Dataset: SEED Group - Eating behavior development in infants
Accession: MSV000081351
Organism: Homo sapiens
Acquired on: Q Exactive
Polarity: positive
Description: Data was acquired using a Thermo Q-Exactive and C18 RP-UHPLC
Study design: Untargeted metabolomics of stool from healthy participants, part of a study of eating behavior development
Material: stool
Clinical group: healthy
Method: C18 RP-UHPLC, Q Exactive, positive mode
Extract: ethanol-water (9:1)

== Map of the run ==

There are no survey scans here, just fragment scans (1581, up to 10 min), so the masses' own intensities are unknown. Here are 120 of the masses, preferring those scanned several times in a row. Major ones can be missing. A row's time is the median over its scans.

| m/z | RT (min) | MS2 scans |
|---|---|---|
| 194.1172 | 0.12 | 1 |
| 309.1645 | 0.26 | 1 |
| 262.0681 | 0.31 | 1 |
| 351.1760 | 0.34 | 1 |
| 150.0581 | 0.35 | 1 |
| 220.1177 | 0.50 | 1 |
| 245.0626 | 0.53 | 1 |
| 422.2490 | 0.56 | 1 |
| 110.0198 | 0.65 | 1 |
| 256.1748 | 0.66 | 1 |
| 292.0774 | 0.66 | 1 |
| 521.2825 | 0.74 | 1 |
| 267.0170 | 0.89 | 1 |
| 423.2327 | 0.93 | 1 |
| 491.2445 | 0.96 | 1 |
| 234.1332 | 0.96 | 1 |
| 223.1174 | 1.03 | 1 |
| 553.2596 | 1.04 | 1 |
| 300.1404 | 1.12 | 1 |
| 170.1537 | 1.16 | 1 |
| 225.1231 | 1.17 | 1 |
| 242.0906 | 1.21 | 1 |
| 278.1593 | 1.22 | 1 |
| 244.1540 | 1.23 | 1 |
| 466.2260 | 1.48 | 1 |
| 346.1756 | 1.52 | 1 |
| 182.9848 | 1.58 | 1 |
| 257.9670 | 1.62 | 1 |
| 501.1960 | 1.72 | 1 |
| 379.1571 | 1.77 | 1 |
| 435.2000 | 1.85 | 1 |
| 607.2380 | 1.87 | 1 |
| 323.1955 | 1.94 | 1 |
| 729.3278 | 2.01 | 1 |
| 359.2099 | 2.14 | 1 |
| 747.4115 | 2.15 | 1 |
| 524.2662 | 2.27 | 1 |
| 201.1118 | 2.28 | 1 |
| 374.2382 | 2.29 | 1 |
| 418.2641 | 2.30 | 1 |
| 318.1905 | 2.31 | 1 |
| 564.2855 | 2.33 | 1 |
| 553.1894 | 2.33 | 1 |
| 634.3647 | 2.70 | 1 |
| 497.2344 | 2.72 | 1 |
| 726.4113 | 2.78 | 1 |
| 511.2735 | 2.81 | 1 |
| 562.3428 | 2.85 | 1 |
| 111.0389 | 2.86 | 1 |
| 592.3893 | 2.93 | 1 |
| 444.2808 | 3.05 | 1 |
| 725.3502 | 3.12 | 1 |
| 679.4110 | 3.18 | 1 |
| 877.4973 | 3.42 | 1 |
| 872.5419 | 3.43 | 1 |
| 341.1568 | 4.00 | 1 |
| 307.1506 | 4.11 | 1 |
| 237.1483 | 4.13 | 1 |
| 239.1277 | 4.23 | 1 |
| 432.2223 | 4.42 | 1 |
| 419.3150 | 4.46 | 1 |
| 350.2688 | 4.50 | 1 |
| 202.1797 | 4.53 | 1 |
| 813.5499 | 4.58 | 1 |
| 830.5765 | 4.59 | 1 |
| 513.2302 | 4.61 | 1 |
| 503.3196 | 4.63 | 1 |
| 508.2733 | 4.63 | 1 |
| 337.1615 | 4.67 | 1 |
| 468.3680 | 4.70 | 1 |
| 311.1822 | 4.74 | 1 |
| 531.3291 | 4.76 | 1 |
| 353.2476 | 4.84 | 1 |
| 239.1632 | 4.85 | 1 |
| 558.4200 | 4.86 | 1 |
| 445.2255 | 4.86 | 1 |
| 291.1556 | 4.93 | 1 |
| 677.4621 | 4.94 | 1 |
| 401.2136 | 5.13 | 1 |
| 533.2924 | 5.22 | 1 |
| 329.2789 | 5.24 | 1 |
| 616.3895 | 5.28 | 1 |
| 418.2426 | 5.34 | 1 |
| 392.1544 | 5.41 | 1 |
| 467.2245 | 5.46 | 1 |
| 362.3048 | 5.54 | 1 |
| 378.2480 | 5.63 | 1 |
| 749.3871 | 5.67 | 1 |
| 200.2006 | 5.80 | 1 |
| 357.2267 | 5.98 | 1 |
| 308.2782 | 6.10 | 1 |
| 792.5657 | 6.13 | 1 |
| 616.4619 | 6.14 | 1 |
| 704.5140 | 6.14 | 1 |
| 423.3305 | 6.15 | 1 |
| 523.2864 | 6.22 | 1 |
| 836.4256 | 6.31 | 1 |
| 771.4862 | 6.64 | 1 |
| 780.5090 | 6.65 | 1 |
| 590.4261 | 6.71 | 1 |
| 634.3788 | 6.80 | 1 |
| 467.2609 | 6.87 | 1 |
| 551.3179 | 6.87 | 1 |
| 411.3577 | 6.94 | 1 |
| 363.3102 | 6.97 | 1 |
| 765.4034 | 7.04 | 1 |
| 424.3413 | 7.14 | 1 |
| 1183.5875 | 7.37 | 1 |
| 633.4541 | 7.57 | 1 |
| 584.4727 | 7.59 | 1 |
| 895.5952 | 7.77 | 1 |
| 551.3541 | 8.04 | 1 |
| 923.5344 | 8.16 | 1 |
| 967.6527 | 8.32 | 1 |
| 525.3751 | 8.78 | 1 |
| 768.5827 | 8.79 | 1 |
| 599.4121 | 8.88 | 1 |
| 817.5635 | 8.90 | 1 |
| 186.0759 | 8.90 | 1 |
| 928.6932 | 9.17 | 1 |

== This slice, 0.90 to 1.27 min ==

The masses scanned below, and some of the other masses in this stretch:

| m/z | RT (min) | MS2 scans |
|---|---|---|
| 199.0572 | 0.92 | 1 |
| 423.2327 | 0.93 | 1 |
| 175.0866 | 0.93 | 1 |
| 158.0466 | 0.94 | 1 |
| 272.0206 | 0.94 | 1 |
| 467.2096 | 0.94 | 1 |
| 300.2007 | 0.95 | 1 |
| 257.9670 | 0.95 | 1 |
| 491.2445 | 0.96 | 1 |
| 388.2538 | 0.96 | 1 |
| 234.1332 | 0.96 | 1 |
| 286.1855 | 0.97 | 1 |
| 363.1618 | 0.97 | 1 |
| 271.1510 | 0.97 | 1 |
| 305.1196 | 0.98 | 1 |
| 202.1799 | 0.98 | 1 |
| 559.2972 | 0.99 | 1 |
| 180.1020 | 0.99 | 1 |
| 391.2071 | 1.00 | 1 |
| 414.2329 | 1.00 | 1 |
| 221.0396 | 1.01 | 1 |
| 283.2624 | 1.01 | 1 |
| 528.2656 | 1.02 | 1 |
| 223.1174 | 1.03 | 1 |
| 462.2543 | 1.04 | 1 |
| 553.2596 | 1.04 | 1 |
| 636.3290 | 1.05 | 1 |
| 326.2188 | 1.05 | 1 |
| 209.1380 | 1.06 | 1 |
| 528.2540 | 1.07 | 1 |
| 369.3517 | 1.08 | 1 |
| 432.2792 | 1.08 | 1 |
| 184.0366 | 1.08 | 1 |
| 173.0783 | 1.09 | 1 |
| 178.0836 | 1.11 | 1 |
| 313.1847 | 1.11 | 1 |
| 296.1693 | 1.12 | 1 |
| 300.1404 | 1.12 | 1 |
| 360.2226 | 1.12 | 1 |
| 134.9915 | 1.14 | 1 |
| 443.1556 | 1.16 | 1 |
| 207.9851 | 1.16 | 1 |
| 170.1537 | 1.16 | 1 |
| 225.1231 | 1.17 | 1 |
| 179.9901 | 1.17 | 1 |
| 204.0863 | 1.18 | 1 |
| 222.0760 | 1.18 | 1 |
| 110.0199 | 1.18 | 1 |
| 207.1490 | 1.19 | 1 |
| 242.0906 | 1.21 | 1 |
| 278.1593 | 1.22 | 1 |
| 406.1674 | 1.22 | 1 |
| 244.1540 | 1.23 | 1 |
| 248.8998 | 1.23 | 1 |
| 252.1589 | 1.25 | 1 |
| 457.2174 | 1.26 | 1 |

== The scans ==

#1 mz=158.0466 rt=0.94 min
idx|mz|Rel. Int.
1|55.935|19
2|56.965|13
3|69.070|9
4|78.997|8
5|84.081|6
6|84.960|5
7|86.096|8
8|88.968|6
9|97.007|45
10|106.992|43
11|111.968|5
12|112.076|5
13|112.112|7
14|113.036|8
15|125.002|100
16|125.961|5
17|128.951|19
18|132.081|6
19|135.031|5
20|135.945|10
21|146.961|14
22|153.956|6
Small ions: 69.070 C5H9+. No confident formula. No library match.

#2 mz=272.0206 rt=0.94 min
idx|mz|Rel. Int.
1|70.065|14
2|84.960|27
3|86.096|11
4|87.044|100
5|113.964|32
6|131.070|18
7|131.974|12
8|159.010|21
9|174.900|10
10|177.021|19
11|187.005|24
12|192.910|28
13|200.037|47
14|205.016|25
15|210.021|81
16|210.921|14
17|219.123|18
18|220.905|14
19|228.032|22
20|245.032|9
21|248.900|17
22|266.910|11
Mass differences fit CO2 to 228.032. Small ions: 87.044 C4H7O2+, 70.065 C4H8N+. No confident formula. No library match.

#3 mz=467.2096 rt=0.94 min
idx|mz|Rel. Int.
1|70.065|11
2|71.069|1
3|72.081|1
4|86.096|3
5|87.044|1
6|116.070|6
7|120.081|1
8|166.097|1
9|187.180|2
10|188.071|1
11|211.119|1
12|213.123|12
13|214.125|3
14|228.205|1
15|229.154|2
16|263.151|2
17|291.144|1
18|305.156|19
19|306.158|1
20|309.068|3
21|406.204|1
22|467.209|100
Mass differences fit C6H10O5 to 305.156. Small ions: 116.070 C5H10NO2+, 86.096 C5H12N+, 70.065 C4H8N+. No confident formula. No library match.

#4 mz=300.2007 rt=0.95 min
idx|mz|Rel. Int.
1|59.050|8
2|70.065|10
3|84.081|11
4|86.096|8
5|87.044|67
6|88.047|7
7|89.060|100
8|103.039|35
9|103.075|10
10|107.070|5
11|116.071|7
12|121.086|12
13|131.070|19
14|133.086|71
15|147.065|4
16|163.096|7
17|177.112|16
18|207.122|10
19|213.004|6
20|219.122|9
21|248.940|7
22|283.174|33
[M+NH4]+ of C12H26O7, probably Hexaethylene glycol, OCCOCCOCCOCCOCCOCCO. Likely class: Organooxygen compounds.
Peak formulas, by exact mass: 283.174: C12H27O7+ | 219.122: C10H19O5+ | 207.122: C9H19O5+ (*COCCOCCOCCOCCO) | 163.096: C7H15O4+ (*COCCOCCOCCO) | 147.065: C6H11O4+ | 131.070: C6H11O3+ | 121.086: C5H13O3+ (*COCCOCCO) | 107.070: C4H11O3+ (*OCCOCCO) | 103.075: C5H11O2+ | 103.039: C4H7O3+ | 89.060: C4H9O2+ (*CCOCCO) | 87.044: C4H7O2+ | 59.050: C3H7O+
Ranked candidates for C12H26O7 [M+NH4]+: Hexaethylene glycol, OCCOCCOCCOCCOCCOCCO, p=77% | other, p=23%

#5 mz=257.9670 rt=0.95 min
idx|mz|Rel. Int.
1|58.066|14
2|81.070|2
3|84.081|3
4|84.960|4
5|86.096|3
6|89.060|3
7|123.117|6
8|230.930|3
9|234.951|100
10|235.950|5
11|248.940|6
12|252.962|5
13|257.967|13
No confident formula. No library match.

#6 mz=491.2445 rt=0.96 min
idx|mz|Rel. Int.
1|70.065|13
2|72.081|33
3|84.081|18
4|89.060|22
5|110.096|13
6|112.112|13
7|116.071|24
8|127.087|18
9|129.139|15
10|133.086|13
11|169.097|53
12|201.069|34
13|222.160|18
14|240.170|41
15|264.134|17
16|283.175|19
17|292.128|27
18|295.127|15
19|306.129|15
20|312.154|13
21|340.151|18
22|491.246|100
Small ions: 169.097 C8H13N2O2+, 129.139 C7H17N2+, 127.087 C6H11N2O+, 116.071 C5H10NO2+, 112.112 C7H14N+, 110.096 C7H12N+, 89.060 C4H9O2+, 84.081 C5H10N+, 72.081 C4H10N+, 70.065 C4H8N+. No confident formula. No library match.

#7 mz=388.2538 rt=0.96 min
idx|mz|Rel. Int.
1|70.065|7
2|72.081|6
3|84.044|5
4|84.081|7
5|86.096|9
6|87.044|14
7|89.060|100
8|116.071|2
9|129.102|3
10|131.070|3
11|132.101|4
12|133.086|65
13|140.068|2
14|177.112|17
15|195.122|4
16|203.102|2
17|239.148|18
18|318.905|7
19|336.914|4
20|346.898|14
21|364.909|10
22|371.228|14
[M+NH4]+ of C16H34O9, probably Octaethylene glycol, OCCOCCOCCOCCOCCOCCOCCOCCO.
Peak formulas, by exact mass: 371.228: C16H35O9+ | 239.148: C10H23O6+ (*OCCOCCOCCOCCOCCO) | 177.112: C8H17O4+ (*CCOCCOCCOCCO) | 89.060: C4H9O2+ (*CCOCCO) | 87.044: C4H7O2+
Ranked candidates for C16H34O9 [M+NH4]+: Octaethylene glycol, OCCOCCOCCOCCOCCOCCOCCOCCO, p=86% | other, p=14%

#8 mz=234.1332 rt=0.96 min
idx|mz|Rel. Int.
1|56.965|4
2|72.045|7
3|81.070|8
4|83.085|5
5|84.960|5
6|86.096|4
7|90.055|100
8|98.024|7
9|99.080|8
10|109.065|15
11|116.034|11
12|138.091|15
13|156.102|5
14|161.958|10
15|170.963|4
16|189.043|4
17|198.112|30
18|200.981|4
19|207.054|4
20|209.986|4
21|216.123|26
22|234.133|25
Likely formula C10H19NO5 ([M+H]+, ion C10H20NO5+).
Peak formulas, by exact mass: 234.133: precursor | 216.123: C10H18NO4+ | 198.112: C10H16NO3+ | 156.102: C8H14NO2+ | 138.091: C8H12NO+ | 116.034: C4H6NO3+ | 109.065: C7H9O+ | 99.080: C6H11O+ | 98.024: C4H4NO2+ | 90.055: C3H8NO2+ | 83.085: C6H11+ | 81.070: C6H9+ | 72.045: C3H6NO+
Ranked candidates for C10H19NO5 [M+H]+: CC(O)C(C)(C)C(O)C(=O)NCCC(=O)O, p=20% | CCC(C)(CO)C(O)C(=O)NCCC(=O)O (in silico), p=10% | CC(C)(CCO)C(O)C(=O)NCCC(=O)O, p=3% | other, p=67%

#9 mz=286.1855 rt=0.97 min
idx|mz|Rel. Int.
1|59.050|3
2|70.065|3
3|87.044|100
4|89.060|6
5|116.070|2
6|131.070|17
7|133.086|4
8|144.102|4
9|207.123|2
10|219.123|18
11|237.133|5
Likely formula C11H24O7 ([M+NH4]+, ion C11H28NO7+).
Peak formulas, by exact mass: 237.133: C10H21O6+ | 219.123: C10H19O5+ | 131.070: C6H11O3+ | 89.060: C4H9O2+ | 87.044: C4H7O2+
Ranked candidates for C11H24O7 [M+NH4]+: COC(O)COCCOCCOCCOCCO, p=23% | other, p=77%

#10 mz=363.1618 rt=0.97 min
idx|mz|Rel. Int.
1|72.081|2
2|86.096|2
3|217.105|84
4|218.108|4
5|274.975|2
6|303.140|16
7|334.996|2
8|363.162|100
Likely formula C14H28O9 ([M+Na]+, ion C14H28NaO9+).
Peak formulas, by exact mass: 363.162: precursor | 303.140: C12H24NaO7+ | 217.105: C8H18NaO5+
Ranked candidates for C14H28O9 [M+Na]+: CC1OC(OCCOCCOCCOCCO)C(O)C(O)C1O (in silico), p=14% | other, p=86%

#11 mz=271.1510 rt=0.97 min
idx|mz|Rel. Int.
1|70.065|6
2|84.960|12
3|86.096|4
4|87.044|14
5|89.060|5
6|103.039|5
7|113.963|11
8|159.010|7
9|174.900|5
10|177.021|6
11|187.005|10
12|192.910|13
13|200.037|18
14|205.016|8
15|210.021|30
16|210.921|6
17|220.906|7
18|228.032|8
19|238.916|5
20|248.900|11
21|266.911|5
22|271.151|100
Reads as inorganic or metal-containing ion. A better scan would help confirm this.

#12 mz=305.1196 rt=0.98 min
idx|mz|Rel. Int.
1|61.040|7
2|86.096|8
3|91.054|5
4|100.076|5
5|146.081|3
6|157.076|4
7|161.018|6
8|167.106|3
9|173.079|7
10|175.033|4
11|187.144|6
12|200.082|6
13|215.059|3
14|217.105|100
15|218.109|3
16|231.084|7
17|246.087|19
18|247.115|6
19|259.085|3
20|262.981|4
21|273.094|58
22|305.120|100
Ion formula probably C11H22NaO8+. A better scan would help confirm this.
Peak formulas, by exact mass: 305.120: precursor | 273.094: C10H18NaO7+ | 247.115: C9H20NaO6+ | 231.084: C8H16NaO6+ | 217.105: C8H18NaO5+ | 173.079: C6H14NaO4+ | 91.054: C7H7+

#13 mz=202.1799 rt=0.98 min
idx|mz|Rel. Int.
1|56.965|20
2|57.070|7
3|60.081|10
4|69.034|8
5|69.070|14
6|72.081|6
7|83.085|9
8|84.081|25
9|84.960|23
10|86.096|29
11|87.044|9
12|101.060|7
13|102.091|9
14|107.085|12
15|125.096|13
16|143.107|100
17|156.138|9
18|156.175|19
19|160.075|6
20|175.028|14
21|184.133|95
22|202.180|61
Ion formula probably C11H24NO2+.
Peak formulas, by exact mass: 202.180: precursor | 156.175: C10H22N+ | 156.138: C9H18NO+ | 143.107: C8H15O2+ | 125.096: C8H13O+ | 107.085: C8H11+ | 102.091: C5H12NO+ | 101.060: C5H9O2+ | 87.044: C4H7O2+ | 86.096: C5H12N+ | 84.081: C5H10N+ | 83.085: C6H11+ | 72.081: C4H10N+ | 69.070: C5H9+ | 69.034: C4H5O+ | 60.081: C3H10N+ | 57.070: C4H9+

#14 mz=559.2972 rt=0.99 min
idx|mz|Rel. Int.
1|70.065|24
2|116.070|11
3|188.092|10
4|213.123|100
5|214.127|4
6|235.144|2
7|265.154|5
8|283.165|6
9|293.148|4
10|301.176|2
Small ions: 116.070 C5H10NO2+, 70.065 C4H8N+. Tentative formulas, best first: C25H43N4O10+ 0.16. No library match.

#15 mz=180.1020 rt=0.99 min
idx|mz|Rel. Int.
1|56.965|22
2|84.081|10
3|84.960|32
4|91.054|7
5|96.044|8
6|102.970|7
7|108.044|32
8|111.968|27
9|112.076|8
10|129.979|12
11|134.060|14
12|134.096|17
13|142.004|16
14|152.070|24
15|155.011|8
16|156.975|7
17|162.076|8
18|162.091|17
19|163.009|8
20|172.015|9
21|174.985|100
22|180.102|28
Likely formula C10H13NO2 ([M+H]+, ion C10H14NO2+). Some main peaks are unassigned, so the spectrum may be mixed.

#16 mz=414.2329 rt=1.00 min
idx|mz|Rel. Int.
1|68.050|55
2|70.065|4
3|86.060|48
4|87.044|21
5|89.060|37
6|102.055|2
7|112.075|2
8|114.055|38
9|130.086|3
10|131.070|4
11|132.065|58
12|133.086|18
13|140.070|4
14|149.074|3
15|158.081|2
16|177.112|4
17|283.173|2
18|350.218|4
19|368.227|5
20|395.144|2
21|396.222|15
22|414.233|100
Ion formula probably C17H36NO10+.
Peak formulas, by exact mass: 414.233: precursor | 396.222: C17H34NO9+ | 368.227: C16H34NO8+ | 350.218: C16H32NO7+ | 177.112: C8H17O4+ | 140.070: C7H10NO2+ | 132.065: C5H10NO3+ | 131.070: C6H11O3+ | 130.086: C6H12NO2+ | 114.055: C5H8NO2+ | 102.055: C4H8NO2+ | 89.060: C4H9O2+ | 87.044: C4H7O2+ | 86.060: C4H8NO+ | 70.065: C4H8N+ | 68.050: C4H6N+

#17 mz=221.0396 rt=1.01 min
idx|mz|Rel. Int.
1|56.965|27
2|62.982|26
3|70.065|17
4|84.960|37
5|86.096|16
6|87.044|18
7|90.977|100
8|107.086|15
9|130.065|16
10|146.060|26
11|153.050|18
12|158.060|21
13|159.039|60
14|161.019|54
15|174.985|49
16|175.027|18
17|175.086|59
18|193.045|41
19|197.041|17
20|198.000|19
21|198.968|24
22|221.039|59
Mass differences fit CO to 193.045, C2H4O2 to 161.019. Small ions: 130.065 C9H8N+. No confident formula. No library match.

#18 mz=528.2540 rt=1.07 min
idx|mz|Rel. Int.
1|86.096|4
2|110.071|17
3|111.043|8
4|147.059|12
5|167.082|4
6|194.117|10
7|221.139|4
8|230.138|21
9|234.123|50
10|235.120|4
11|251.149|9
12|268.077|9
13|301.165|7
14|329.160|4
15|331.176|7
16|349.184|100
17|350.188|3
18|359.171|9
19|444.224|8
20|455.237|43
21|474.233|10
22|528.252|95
Small ions: 110.071 C5H8N3+. Tentative formulas, best first: C24H38N3O10+ 0.29. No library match.

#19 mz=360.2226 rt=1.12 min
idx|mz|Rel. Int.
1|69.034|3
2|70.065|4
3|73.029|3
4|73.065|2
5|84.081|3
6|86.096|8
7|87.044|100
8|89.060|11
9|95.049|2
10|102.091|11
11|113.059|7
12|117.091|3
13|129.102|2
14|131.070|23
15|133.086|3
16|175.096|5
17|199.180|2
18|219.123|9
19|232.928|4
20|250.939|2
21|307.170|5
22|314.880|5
Ion formula probably C14H34NO9+. Another ion of the same compound would help confirm this.
Peak formulas, by exact mass: 175.096: C8H15O4+ | 131.070: C6H11O3+ | 113.059: C6H9O2+ | 102.091: C5H12NO+ | 89.060: C4H9O2+ | 87.044: C4H7O2+ | 86.096: C5H12N+

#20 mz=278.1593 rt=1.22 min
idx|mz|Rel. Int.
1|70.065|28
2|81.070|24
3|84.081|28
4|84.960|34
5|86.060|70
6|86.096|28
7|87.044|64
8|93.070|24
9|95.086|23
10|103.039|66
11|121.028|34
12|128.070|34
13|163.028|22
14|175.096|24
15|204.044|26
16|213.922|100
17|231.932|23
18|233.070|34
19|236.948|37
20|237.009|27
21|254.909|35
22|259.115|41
Ion formula probably C12H24NO6+. A better scan would help confirm this. Some main peaks are unassigned, so the spectrum may be mixed.

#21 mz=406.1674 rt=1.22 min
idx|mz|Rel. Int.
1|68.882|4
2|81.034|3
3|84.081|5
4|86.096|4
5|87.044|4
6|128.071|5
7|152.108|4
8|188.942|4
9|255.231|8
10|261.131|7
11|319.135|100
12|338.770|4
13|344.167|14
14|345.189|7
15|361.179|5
Tentative formulas, best first: C21H28NO5S+ 0.46. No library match.

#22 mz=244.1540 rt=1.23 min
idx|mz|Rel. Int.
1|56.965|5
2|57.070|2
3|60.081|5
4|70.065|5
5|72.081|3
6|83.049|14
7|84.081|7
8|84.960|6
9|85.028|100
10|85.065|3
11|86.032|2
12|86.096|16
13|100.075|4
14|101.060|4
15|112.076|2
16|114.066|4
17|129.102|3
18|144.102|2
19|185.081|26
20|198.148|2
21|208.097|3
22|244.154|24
CAR 5:1, C12H21NO4, [M+H]+; acylcarnitine by its class-specific fragments. The chain is known only by its carbons and double bonds.
Peak formulas, by exact mass: 244.154: precursor | 185.081: C9H13O4+ | 101.060: C5H9O2+ | 86.096: C5H12N+ | 85.028: C4H5O2+ | 84.081: C5H10N+ | 83.049: C5H7O+ | 70.065: C4H8N+ | 60.081: C3H10N+

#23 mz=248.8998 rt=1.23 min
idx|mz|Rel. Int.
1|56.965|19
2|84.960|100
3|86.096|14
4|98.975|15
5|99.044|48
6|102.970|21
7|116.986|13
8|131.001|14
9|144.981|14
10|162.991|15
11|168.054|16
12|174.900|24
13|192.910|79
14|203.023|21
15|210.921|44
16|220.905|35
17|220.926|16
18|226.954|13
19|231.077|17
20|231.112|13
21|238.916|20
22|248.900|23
Mass differences fit CO to 220.905, C2H2O3 to 174.900. No confident formula. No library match.

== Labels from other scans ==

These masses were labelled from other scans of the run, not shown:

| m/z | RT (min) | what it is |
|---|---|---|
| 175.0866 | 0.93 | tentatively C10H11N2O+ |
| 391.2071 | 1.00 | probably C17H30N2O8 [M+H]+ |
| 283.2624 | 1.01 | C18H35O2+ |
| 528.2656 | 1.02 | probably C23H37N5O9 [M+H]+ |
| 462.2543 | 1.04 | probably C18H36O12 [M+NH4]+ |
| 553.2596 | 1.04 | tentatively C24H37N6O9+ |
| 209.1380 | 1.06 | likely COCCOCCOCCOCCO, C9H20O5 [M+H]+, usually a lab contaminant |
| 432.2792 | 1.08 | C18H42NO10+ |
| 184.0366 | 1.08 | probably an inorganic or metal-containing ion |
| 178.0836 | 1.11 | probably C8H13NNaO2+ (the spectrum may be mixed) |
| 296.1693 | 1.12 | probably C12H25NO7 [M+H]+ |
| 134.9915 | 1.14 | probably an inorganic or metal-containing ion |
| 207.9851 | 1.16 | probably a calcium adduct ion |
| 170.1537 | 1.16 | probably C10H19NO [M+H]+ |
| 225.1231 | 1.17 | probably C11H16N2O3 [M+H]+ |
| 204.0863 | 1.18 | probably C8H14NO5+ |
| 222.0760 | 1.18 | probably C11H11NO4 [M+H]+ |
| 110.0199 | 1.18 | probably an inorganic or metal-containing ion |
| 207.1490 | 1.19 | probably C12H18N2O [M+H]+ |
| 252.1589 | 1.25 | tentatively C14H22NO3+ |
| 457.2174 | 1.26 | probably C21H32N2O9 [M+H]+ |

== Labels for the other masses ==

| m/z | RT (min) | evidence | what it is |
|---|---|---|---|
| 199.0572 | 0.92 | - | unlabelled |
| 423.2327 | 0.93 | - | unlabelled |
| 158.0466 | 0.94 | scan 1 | unlabelled |
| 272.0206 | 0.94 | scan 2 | unlabelled |
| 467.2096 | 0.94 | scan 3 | unlabelled |
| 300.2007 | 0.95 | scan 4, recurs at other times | likely Hexaethylene glycol, C12H26O7 [M+NH4]+, usually a lab contaminant (perhaps background, or a peak's tail) |
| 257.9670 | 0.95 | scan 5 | unlabelled |
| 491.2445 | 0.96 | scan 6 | unlabelled |
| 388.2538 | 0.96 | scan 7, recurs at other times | likely Octaethylene glycol, C16H34O9 [M+NH4]+, usually a lab contaminant (perhaps background, or a peak's tail) |
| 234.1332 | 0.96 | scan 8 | probably C10H19NO5 [M+H]+ |
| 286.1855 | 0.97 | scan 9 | probably C11H24O7 [M+NH4]+ |
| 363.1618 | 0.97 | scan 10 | probably C14H28O9 [M+Na]+ |
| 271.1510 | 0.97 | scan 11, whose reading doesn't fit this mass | unlabelled |
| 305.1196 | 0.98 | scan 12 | tentatively C11H22NaO8+ |
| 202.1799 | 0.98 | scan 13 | tentatively C11H24NO2+ |
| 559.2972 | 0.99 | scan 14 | unlabelled |
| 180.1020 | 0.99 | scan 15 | probably C10H13NO2 [M+H]+ (the spectrum may be mixed) |
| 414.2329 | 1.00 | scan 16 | tentatively C17H36NO10+ |
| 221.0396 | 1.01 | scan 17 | unlabelled |
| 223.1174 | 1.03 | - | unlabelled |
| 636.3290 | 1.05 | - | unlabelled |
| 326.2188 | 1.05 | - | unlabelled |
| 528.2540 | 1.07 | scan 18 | unlabelled |
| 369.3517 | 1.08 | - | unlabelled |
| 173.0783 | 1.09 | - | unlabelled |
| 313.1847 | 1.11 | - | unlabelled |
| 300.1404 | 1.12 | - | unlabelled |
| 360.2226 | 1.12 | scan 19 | tentatively C14H34NO9+ |
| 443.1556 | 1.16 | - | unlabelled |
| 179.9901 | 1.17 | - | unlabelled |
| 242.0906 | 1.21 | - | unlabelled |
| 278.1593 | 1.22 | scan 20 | tentatively C12H24NO6+ (the spectrum may be mixed) |
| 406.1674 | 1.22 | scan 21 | unlabelled |
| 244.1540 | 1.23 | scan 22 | CAR 5:1, C12H21NO4 [M+H]+ |
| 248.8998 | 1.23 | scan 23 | unlabelled |